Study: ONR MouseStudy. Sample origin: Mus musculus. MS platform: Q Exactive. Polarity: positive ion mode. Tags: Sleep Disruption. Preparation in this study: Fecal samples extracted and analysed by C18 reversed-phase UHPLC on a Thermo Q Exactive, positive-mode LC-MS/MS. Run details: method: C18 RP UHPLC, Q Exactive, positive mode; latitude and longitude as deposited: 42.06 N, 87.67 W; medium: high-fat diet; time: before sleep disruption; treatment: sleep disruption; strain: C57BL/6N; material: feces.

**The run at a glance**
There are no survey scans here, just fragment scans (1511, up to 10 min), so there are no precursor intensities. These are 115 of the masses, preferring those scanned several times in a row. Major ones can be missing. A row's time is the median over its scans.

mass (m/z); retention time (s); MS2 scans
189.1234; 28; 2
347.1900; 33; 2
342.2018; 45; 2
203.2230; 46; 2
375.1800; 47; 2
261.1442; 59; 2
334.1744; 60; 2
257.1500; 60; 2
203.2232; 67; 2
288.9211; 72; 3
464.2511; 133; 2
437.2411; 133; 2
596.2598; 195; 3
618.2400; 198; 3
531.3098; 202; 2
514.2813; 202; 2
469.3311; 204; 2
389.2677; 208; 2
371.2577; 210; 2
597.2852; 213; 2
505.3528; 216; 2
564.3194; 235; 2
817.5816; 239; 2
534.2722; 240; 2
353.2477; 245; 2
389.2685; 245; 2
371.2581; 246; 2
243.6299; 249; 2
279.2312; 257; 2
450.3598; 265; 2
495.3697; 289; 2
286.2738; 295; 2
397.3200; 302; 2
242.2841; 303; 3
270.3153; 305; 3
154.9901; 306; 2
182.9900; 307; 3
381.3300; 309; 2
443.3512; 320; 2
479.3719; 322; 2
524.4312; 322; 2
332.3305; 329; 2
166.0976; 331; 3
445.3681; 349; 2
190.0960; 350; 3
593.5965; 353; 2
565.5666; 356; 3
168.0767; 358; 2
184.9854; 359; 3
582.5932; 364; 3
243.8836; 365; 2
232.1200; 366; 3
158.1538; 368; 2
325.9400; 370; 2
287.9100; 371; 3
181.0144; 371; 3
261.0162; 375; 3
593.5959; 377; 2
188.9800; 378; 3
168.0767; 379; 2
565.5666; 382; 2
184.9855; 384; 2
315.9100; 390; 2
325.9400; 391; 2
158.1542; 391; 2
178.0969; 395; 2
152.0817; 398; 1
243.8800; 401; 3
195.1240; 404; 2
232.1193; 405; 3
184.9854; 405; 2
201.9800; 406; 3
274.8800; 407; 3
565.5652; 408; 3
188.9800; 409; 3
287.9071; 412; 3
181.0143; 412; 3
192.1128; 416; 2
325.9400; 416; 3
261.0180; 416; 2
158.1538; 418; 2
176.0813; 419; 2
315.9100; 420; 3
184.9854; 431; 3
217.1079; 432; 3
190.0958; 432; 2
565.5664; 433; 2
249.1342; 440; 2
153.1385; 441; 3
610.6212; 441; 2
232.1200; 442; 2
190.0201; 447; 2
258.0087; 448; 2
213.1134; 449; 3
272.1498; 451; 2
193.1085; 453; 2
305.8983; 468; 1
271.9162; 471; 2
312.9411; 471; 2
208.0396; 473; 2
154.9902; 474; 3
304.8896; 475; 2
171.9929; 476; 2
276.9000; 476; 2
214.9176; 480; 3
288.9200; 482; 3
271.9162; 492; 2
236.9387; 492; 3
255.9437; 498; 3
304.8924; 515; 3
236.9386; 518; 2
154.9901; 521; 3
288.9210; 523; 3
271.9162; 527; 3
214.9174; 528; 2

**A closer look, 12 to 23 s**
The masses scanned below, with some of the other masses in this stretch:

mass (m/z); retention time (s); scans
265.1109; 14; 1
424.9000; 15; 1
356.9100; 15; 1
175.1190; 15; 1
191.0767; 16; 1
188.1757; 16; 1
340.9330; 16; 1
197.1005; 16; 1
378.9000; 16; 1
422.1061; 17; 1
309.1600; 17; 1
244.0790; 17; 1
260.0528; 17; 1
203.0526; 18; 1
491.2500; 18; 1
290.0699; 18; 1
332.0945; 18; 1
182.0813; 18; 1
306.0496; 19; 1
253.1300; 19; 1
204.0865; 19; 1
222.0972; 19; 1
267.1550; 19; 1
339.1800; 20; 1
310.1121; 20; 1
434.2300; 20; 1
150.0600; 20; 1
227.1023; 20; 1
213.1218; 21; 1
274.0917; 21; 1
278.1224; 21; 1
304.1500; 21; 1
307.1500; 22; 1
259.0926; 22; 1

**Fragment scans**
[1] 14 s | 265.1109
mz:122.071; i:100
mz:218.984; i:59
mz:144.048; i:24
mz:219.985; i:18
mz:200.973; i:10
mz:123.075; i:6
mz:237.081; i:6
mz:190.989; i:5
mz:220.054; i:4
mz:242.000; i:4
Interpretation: The ion is C12H17N4OS+. (p = 1.00). Likely class: Diazines.
Peak assignments:
  122.071 C6H8N3+
  144.048 C6H10NOS+
  220.054 C10H10N3OS+ (loss of C2H7N)
  237.081 C10H13N4OS+ (loss of C2H4)

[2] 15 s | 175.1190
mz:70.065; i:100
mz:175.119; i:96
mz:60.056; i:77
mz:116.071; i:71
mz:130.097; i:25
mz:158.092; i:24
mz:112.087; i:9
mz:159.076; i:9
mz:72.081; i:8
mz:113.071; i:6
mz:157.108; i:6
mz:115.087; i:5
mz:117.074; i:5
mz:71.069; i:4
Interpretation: Arginine, C6H14N4O2, [M+H]+, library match (level 2). SMILES N=C(N)NCCCC(N)C(=O)O. Belongs to Carboxylic acids and derivatives.
Peak assignments:
  70.065 C4H8N+
  72.081 C4H10N+
  112.087 C5H10N3+ (loss of CH5NO2)
  113.071 C5H9N2O+ (loss of CH6N2O)
  115.087 C5H11N2O+ (loss of CH4N2O)
  116.071 C5H10NO2+ (piece *CCCC(N)C(=O)O)
  130.097 C5H12N3O+ (loss of CH3NO)
  157.108 C6H13N4O+ (loss of H2O)
  158.092 C6H12N3O2+ (loss of NH3)
  175.119 precursor

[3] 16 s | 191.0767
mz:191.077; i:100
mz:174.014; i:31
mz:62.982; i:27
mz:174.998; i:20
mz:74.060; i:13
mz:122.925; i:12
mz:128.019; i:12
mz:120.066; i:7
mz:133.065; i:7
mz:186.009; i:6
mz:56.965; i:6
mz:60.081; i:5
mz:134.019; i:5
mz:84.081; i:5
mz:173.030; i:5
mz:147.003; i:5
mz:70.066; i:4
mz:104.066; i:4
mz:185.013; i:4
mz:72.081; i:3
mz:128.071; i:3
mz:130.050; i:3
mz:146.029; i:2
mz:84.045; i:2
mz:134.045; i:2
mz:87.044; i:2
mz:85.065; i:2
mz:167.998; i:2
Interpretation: Low-mass fragments fit 130.050 C5H8NO3+, 120.066 C4H10NO3+.

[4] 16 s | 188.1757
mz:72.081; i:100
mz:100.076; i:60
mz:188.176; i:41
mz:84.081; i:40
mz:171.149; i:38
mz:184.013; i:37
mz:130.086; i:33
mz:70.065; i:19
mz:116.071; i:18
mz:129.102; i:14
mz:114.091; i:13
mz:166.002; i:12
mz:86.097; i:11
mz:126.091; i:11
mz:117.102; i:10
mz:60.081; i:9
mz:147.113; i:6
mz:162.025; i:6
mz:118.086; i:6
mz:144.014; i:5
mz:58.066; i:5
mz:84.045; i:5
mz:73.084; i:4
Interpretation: N1-Acetylspermidine, C9H21N3O, [M+H]+, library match (level 2). SMILES CC(=O)NCCCNCCCCN. Class: Organic acids and derivatives / Carboximidic acids and derivatives.
Peak assignments:
  58.066 C3H8N+
  60.081 C3H10N+
  70.065 C4H8N+
  72.081 C4H10N+ (piece *CCCCN)
  84.045 C4H6NO+
  84.081 C5H10N+
  86.097 C5H12N+
  100.076 C5H10NO+ (piece *CCCNC(C)=O)
  114.091 C6H12NO+ (loss of C3H10N2)
  117.102 C5H13N2O+ (piece *NCCCNC(C)=O)
  129.102 C6H13N2O+ (piece *CNCCCNC(C)=O)
  171.149 C9H19N2O+ (loss of NH3)
  188.176 precursor

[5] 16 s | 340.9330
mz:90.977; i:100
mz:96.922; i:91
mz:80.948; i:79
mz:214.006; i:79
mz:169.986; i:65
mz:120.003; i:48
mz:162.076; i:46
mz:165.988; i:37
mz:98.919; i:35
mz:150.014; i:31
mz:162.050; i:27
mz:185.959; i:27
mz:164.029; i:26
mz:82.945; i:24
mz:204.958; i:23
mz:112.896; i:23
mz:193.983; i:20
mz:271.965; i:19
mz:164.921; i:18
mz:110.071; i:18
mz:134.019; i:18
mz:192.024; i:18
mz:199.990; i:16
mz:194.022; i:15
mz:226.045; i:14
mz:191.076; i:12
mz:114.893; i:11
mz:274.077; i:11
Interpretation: Low-mass fragments fit 110.071 C5H8N3+.

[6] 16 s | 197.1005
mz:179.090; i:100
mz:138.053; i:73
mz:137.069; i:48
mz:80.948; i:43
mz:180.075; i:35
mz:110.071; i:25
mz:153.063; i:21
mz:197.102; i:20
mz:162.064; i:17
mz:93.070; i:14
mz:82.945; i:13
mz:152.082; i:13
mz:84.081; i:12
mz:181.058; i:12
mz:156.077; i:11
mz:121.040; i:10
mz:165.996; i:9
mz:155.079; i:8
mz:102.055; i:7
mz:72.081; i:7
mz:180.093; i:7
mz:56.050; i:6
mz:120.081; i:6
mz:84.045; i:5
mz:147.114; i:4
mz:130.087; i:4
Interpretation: Comes out with scan 2, and the two masses fit one molecule, C6H14N4O2, as [M+H]+ there and [M+Na]+ here. C6H14N4O2, [M+Na]+: Arginine or an isomer (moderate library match). N=C(N)NCCCC(N)C(=O)O.
Peak assignments:
  110.071 C5H8N3+
  137.069 C5H10N2NaO+ (loss of CH4N2O)
  138.053 C5H9NNaO2+ (loss of CH5N3)
  155.079 C5H12N2NaO2+ (loss of CH2N2)
  156.077 C6H10N3O2+
  179.090 C6H12N4NaO+ (loss of H2O)
  180.075 C6H11N3NaO2+ (loss of NH3)
  197.102 precursor

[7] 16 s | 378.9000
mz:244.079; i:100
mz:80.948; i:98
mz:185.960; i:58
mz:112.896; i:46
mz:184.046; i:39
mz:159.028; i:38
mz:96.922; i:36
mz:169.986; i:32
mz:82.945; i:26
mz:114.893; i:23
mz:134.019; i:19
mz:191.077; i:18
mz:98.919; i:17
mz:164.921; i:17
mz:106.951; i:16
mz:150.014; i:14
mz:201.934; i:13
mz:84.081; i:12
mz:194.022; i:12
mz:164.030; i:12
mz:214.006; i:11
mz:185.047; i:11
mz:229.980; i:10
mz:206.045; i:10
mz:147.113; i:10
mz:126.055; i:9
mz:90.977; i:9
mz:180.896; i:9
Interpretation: Low-mass fragments fit 147.113 C6H15N2O2+, 126.055 C6H8NO2+, 84.081 C5H10N+.

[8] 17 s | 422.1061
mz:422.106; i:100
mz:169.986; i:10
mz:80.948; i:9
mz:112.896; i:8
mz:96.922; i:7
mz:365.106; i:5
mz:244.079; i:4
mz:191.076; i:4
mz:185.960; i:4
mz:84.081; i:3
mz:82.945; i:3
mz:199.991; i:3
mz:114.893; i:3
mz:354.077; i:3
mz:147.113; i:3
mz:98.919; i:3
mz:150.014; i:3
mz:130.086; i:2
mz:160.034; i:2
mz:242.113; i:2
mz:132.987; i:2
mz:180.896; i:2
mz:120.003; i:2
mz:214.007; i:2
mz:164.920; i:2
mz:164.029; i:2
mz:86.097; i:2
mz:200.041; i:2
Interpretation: Low-mass fragments fit 147.113 C6H15N2O2+, 86.097 C5H12N+, 84.081 C5H10N+.

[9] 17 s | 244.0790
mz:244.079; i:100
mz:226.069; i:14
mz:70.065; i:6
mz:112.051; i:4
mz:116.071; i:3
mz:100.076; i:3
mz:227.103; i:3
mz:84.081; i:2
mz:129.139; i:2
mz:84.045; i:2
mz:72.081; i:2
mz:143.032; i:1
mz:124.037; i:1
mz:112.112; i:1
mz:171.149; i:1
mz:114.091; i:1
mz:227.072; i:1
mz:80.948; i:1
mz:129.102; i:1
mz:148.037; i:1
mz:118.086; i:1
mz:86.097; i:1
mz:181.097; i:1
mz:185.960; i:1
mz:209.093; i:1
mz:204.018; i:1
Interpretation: Likely formula C8H15NO6 ([M+Na]+, ion C8H15NNaO6+). (p = 0.96). Likely class: Organooxygen compounds.
Ranked candidates for C8H15NO6 [M+Na]+:
  C=C(O)NC1C(O)OC(CO)C(O)C1O, p=0.09
  N-Acetyl-D-Mannosamine, CC(=O)NC(C=O)C(O)C(O)C(O)CO, p=0.04
  other, p=0.87
Peak assignments:
  70.065 C4H8N+
  72.081 C4H10N+
  84.045 C4H6NO+
  84.081 C5H10N+
  86.097 C5H12N+
  100.076 C5H10NO+
  114.091 C6H12NO+
  116.071 C5H10NO2+
  118.086 C5H12NO2+
  124.037 C4H7NNaO2+
  143.032 C4H8NaO4+
  226.069 C8H13NNaO5+ (loss of H2O)
  244.079 precursor

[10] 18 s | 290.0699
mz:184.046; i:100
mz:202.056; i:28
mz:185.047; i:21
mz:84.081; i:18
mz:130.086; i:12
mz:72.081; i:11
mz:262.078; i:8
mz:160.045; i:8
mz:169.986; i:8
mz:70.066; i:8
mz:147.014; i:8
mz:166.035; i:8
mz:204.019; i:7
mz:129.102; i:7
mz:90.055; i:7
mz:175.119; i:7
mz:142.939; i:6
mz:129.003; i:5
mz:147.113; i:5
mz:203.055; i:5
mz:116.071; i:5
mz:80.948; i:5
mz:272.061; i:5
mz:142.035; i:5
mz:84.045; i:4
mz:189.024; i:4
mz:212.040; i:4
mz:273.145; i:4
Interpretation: Low-mass fragments fit 90.055 C3H8NO2+, 84.081 C5H10N+, 72.081 C4H10N+, 70.066 C4H8N+.

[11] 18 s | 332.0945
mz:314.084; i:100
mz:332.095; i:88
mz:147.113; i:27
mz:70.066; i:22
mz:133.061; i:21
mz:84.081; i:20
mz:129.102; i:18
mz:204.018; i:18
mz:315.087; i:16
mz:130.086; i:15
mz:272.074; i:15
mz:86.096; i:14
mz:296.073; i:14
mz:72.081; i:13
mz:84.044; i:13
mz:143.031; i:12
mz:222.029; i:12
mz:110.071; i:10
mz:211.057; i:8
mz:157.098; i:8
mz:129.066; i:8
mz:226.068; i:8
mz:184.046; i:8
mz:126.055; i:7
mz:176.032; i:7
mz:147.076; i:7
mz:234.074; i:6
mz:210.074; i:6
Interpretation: Likely formula C11H19NO9 ([M+Na]+, ion C11H19NNaO9+). (p = 0.94).
Ranked candidates for C11H19NO9 [M+Na]+:
  N-acetylneuraminate, CC(=O)NC1C(O)CC(O)(C(=O)O)OC1C(O)C(O)CO, p=0.28
  CC(=O)NC(O)(CC(=O)C(=O)O)CC(O)C(O)C(O)CO, p=0.08
  CC(=O)N(O)C1C(O)CC(O)(C(=O)O)OC1CC(O)CO, p=0.07
  CC(=O)NC1CC(O)(C(=O)O)OC(C(O)C(O)CO)C1O, p=0.07
  other, p=0.50
Peak assignments:
  70.066 C4H8N+
  72.081 C4H10N+
  84.044 C4H6NO+
  84.081 C5H10N+
  86.096 C5H12N+
  126.055 C6H8NO2+
  130.086 C6H12NO2+
  143.031 C4H8NaO4+
  184.046 C4H10NO7+
  210.074 C8H13NNaO4+
  211.057 C8H12NaO5+
  226.068 C8H13NNaO5+
  272.074 C9H15NNaO7+ (loss of C2H4O2)
  314.084 C11H17NNaO8+ (loss of H2O)
  332.095 precursor

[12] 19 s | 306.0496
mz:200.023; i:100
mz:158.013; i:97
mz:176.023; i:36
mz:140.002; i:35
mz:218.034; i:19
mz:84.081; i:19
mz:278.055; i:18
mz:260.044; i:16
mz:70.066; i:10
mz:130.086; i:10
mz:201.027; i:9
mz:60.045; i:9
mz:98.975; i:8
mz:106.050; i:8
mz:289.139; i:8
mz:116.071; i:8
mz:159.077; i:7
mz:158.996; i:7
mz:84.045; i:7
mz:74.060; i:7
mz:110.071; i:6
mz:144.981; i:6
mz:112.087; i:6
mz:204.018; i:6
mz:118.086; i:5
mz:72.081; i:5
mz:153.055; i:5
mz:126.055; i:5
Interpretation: Likely metal adduct ion. (p = 0.52)

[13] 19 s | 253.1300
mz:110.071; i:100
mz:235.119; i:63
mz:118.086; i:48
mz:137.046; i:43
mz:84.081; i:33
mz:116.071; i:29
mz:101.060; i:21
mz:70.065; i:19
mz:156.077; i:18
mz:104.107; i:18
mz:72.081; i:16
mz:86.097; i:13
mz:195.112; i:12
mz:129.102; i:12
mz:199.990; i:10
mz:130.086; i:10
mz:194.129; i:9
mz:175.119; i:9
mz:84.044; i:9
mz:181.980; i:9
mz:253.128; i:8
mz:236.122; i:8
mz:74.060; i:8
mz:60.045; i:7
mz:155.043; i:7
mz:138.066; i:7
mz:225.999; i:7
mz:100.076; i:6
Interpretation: [M+H]+ of C11H16N4O3; a weak lead is Histidylproline, NC(Cc1c[nH]cn1)C(=O)N1CCCC1C(=O)O or something close to it. (p = 0.58). Likely class: Carboxylic acids and derivatives.
Peak assignments:
  60.045 C2H6NO+
  70.065 C4H8N+
  72.081 C4H10N+
  74.060 C3H8NO+
  84.044 C4H6NO+
  84.081 C5H10N+
  86.097 C5H12N+
  100.076 C5H10NO+
  101.060 C5H9O2+
  104.107 C5H14NO+
  110.071 C5H8N3+
  116.071 C5H10NO2+
  118.086 C5H12NO2+
  129.102 C6H13N2O+
  130.086 C6H12NO2+
  137.046 C5H5N4O+
  138.066 C6H8N3O+
  156.077 C6H10N3O2+ (loss of C5H7NO)
  194.129 C10H16N3O+ (loss of CHNO2)
  195.112 C10H15N2O2+ (loss of CH2N2O)
  235.119 C11H15N4O2+ (loss of H2O)
  253.128 precursor

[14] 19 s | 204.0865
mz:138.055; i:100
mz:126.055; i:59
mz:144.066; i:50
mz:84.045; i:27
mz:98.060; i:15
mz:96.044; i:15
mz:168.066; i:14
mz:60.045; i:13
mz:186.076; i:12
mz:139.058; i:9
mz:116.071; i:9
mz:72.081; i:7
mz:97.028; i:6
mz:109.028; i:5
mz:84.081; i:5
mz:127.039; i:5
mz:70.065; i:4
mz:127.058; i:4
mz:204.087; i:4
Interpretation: The ion is C8H14NO5+. (p = 1.00). Likely class: Organooxygen compounds.
Peak assignments:
  60.045 C2H6NO+
  70.065 C4H8N+
  72.081 C4H10N+
  84.045 C4H6NO+
  84.081 C5H10N+
  96.044 C5H6NO+
  97.028 C5H5O2+
  98.060 C5H8NO+
  109.028 C6H5O2+
  116.071 C5H10NO2+ (loss of C3H4O3)
  126.055 C6H8NO2+ (loss of C2H6O3)
  127.039 C6H7O3+ (loss of C2H7NO2)
  138.055 C7H8NO2+
  144.066 C6H10NO3+ (loss of C2H4O2)
  168.066 C8H10NO3+ (loss of 2 H2O)
  186.076 C8H12NO4+ (loss of H2O)
  204.087 precursor

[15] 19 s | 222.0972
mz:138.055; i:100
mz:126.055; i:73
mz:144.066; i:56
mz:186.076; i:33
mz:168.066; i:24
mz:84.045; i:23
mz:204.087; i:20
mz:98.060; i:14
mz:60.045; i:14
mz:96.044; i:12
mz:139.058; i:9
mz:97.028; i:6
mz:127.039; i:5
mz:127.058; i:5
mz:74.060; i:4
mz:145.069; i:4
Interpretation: Appears at about the same time as scan 9, and the two masses fit one molecule, C8H15NO6, as [M+Na]+ there and [M+H]+ here. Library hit: N-acetylglucosamine; C8H15NO6; [M+H]+; CC(O)=NC1C(O)OC(CO)C(O)C1O. The isomer N-Acetyl-D-Mannosamine (CC(=O)NC(C=O)C(O)C(O)C(O)CO) fits about as well.
Peak assignments:
  60.045 C2H6NO+
  84.045 C4H6NO+
  96.044 C5H6NO+
  97.028 C5H5O2+
  98.060 C5H8NO+
  126.055 C6H8NO2+
  127.039 C6H7O3+
  138.055 C7H8NO2+
  144.066 C6H10NO3+ (loss of C2H6O3)
  168.066 C8H10NO3+ (loss of 3 H2O)
  186.076 C8H12NO4+ (loss of 2 H2O)
  204.087 C8H14NO5+ (loss of H2O)

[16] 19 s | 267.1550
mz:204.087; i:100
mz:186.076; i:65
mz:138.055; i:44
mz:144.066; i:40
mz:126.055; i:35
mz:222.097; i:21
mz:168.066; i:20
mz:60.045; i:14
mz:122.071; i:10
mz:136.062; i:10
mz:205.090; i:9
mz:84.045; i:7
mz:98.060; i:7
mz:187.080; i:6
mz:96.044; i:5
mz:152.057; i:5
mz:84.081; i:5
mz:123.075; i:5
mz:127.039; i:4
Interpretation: [M+NH4]+ of C10H19NO6; best candidate, uncertain: CCOC1OC(CO)C(O)C(O)C1NC(C)=O. (p = 0.54). Likely class: Organooxygen compounds.
Ranked candidates for C10H19NO6 [M+NH4]+:
  CCOC1OC(CO)C(O)C(O)C1NC(C)=O, p=0.54
  other, p=0.46
Peak assignments:
  60.045 C2H6NO+
  84.045 C4H6NO+
  84.081 C5H10N+
  96.044 C5H6NO+
  98.060 C5H8NO+
  126.055 C6H8NO2+
  127.039 C6H7O3+
  138.055 C7H8NO2+
  144.066 C6H10NO3+
  168.066 C8H10NO3+
  186.076 C8H12NO4+
  204.087 C8H14NO5+
  222.097 C8H16NO6+ (loss of C2H7N)

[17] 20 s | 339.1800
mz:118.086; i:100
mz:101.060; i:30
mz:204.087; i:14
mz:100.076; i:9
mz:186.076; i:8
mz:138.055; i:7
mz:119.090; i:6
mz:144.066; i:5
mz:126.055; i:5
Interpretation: Low-mass fragments fit 144.066 C6H10NO3+, 118.086 C5H12NO2+.

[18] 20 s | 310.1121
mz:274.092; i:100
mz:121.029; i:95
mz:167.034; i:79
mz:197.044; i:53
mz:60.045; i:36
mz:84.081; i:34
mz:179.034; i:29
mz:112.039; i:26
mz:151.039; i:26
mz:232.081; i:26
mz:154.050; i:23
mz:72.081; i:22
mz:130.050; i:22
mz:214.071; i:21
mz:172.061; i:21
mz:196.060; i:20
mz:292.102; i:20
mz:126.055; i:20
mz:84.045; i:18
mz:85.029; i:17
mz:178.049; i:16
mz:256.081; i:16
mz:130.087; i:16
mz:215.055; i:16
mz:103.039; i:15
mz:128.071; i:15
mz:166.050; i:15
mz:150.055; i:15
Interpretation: Appears at about the same time as scan 11, and together they fit one molecule, C11H19NO9, as [M+Na]+ there and [M+H]+ here. [M+H]+ of C11H19NO9; best candidate, uncertain: N-acetylneuraminate, CC(=O)NC1C(O)CC(O)(C(=O)O)OC1C(O)C(O)CO. (p = 0.66). Likely class: Organooxygen compounds.
Ranked candidates for C11H19NO9 [M+H]+:
  N-acetylneuraminate, CC(=O)NC1C(O)CC(O)(C(=O)O)OC1C(O)C(O)CO, p=0.66
  Aceneuramic acid, CC(=O)NC(C(O)CC(=O)C(=O)O)C(O)C(O)C(O)CO, p=0.06
  other, p=0.28
Peak assignments:
  60.045 C2H6NO+
  72.081 C4H10N+
  84.045 C4H6NO+
  84.081 C5H10N+
  85.029 C4H5O2+
  103.039 C4H7O3+
  112.039 C5H6NO2+
  121.029 C7H5O2+
  126.055 C6H8NO2+
  128.071 C6H10NO2+
  130.050 C5H8NO3+
  130.087 C6H12NO2+
  150.055 C8H8NO2+
  151.039 C8H7O3+
  154.050 C7H8NO3+
  166.050 C8H8NO3+
  167.034 C8H7O4+
  172.061 C7H10NO4+
  178.049 C9H8NO3+
  179.034 C9H7O4+
  196.060 C9H10NO4+
  197.044 C9H9O5+
  214.071 C9H12NO5+
  215.055 C9H11O6+
  232.081 C9H14NO6+ (loss of C2H6O3)
  256.081 C11H14NO6+ (loss of 3 H2O)
  274.092 C11H16NO7+ (loss of 2 H2O)
  292.102 C11H18NO8+ (loss of H2O)

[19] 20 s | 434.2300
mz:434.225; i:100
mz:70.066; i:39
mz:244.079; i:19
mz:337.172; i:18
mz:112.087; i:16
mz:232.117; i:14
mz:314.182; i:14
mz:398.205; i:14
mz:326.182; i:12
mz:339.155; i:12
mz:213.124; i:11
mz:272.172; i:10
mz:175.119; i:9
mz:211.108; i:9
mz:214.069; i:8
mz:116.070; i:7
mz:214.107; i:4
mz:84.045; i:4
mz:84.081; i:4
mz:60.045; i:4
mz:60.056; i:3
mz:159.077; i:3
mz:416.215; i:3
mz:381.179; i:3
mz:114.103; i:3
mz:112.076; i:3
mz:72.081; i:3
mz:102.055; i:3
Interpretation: Low-mass fragments fit 159.077 C6H11N2O3+, 116.070 C5H10NO2+, 112.087 C5H10N3+, 102.055 C4H8NO2+, 84.081 C5H10N+, 84.045 C4H6NO+, 72.081 C4H10N+, 70.066 C4H8N+, 60.045 C2H6NO+.

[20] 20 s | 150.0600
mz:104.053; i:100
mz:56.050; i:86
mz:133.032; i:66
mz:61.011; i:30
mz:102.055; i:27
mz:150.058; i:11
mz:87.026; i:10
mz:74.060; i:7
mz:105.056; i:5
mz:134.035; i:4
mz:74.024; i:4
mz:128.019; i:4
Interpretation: Likely formula C5H11NO2S ([M+H]+, ion C5H12NO2S+). (p = 0.86). Likely class: Carboxylic acids and derivatives.
Ranked candidates for C5H11NO2S [M+H]+:
  Methionine, CSCCC(N)C(=O)O, p=0.15
  other, p=0.85
Peak assignments:
  56.050 C3H6N+ (loss of C2H6O2S)
  61.011 C2H5S+ (loss of C3H7NO2)
  74.024 C2H4NO2+ (loss of C3H8S)
  74.060 C3H8NO+ (loss of C2H4OS)
  87.026 C4H7S+ (loss of CH5NO2)
  102.055 C4H8NO2+ (loss of CH4S)
  104.053 C4H10NS+ (loss of CH2O2)
  133.032 C5H9O2S+ (loss of NH3)
  150.058 precursor

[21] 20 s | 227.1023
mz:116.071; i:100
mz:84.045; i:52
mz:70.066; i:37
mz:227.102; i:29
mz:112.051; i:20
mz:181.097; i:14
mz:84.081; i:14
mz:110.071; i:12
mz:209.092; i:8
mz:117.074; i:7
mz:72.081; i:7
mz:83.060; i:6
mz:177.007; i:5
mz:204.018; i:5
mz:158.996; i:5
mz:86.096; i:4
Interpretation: Formula C10H14N2O4, ion [M+H]+. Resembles PyroGlu-Pro (C1CC(=O)NC1C(=O)N1CCCC1C(=O)O) but not peak for peak; possibly an isomer. Ambiguous: carbidopa (CC(Cc1ccc(O)c(O)c1)(NN)C(=O)O) fits too. (Organic acids and derivatives / Carboxylic acids and derivatives).
Peak assignments:
  70.066 C4H8N+
  72.081 C4H10N+
  84.045 C4H6NO+
  84.081 C5H10N+
  86.096 C5H12N+
  116.071 C5H10NO2+
  181.097 C9H13N2O2+ (loss of CH2O2)
  209.092 C10H13N2O3+ (loss of H2O)
  227.102 precursor

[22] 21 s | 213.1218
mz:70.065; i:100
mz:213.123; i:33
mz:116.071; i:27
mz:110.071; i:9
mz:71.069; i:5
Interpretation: [M+H]+ of C10H16N2O3; a weak lead is Pro-Pro, O=C(O)C1CCCN1C(=O)C1CCCN1 or something close to it. (p = 0.59).
Peak assignments:
  70.065 C4H8N+
  116.071 C5H10NO2+ (loss of C5H7NO)
  213.123 precursor

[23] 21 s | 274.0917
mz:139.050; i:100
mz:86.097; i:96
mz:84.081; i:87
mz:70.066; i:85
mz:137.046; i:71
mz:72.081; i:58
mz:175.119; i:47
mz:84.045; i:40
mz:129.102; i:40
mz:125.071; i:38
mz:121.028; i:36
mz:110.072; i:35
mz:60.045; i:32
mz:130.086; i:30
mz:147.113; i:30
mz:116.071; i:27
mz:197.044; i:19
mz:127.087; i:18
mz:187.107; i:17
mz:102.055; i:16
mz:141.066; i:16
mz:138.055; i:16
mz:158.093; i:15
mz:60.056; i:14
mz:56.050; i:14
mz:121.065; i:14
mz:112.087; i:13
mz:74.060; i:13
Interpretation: Elutes with scan 18, and together they fit one molecule, C11H19NO9, as [M+H]+ there and [M+H-2H2O]+ here. The ion is then C11H16NO7+.
Ranked candidates for C11H17NO8 [M+H-H2O]+:
  N-Fructosyl pyroglutamate, O=C(O)C1CCC(=O)N1CC1(O)OC(CO)C(O)C1O, p=0.11
  O=C(O)C1CCC(=O)N1CC1(O)OCC(O)C(O)C1O, p=0.06
  O=C(CN1C(=O)CCC1C(=O)O)C(O)C(O)C(O)CO, p=0.04
  other, p=0.79
Peak assignments:
  56.050 C3H6N+
  60.045 C2H6NO+
  70.066 C4H8N+
  72.081 C4H10N+
  74.060 C3H8NO+
  84.045 C4H6NO+
  84.081 C5H10N+
  86.097 C5H12N+
  102.055 C4H8NO2+
  116.071 C5H10NO2+
  121.028 C7H5O2+
  121.065 C8H9O+
  130.086 C6H12NO2+
  138.055 C7H8NO2+
  197.044 C9H9O5+ (loss of C2H7NO2)

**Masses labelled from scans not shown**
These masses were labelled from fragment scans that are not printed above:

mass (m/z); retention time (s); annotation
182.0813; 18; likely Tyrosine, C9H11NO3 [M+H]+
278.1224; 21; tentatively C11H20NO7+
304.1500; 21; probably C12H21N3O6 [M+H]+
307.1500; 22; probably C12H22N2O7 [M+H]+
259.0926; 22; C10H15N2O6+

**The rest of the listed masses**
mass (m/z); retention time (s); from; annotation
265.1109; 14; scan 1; C12H17N4OS+
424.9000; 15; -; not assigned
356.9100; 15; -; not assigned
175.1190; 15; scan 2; putatively Arginine, C6H14N4O2 [M+H]+
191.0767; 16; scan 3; not assigned
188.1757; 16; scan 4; putatively N1-Acetylspermidine, C9H21N3O [M+H]+
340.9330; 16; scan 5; not assigned
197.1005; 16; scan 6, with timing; probably [M+Na]+ of the molecule that gives 175.1190 (putatively Arginine)
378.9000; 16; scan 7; not assigned
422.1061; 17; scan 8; not assigned
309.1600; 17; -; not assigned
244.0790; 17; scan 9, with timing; probably [M+Na]+ of the molecule that gives 222.0972 (putatively N-acetylglucosamine or an isomer)
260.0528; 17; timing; probably [M+K]+ of the molecule that gives 222.0972 (putatively N-acetylglucosamine or an isomer)
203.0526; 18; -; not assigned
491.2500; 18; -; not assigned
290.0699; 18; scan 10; not assigned
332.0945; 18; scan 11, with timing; probably [M+Na]+ of the molecule that gives 310.1121 (tentatively N-acetylneuraminate)
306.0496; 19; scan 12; probably a metal adduct ion
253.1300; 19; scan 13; tentatively Histidylproline or an isomer, C11H16N4O3 [M+H]+
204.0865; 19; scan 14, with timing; probably [M+H-H2O]+ of the molecule that gives 222.0972 (putatively N-acetylglucosamine or an isomer)
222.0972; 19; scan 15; putatively N-acetylglucosamine or an isomer, C8H15NO6 [M+H]+
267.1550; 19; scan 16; tentatively CCOC1OC(CO)C(O)C(O)C1NC(C)=O, C10H19NO6 [M+NH4]+
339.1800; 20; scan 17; not assigned
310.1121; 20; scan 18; tentatively N-acetylneuraminate, C11H19NO9 [M+H]+
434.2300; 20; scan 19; not assigned
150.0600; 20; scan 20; probably C5H11NO2S [M+H]+
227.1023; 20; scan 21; tentatively PyroGlu-Pro or an isomer, C10H14N2O4 [M+H]+
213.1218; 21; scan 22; tentatively Pro-Pro or an isomer, C10H16N2O3 [M+H]+
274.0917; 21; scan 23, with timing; probably [M+H-2H2O]+ of the molecule that gives 310.1121 (tentatively N-acetylneuraminate)

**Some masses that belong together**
- At 15 s, 2 masses probably come from one molecule, putatively Arginine (C6H14N4O2): 175.1190 [M+H]+ and 197.1005 [M+Na]+.
- At 19 s, 4 masses probably come from one molecule, putatively N-acetylglucosamine or an isomer (C8H15NO6): 222.0972 [M+H]+, 244.0790 [M+Na]+, 260.0528 [M+K]+ and 204.0865 [M+H-H2O]+.
- At 20 s, 3 masses probably come from one molecule, tentatively N-acetylneuraminate (C11H19NO9): 310.1121 [M+H]+, 332.0945 [M+Na]+ and 274.0917 [M+H-2H2O]+.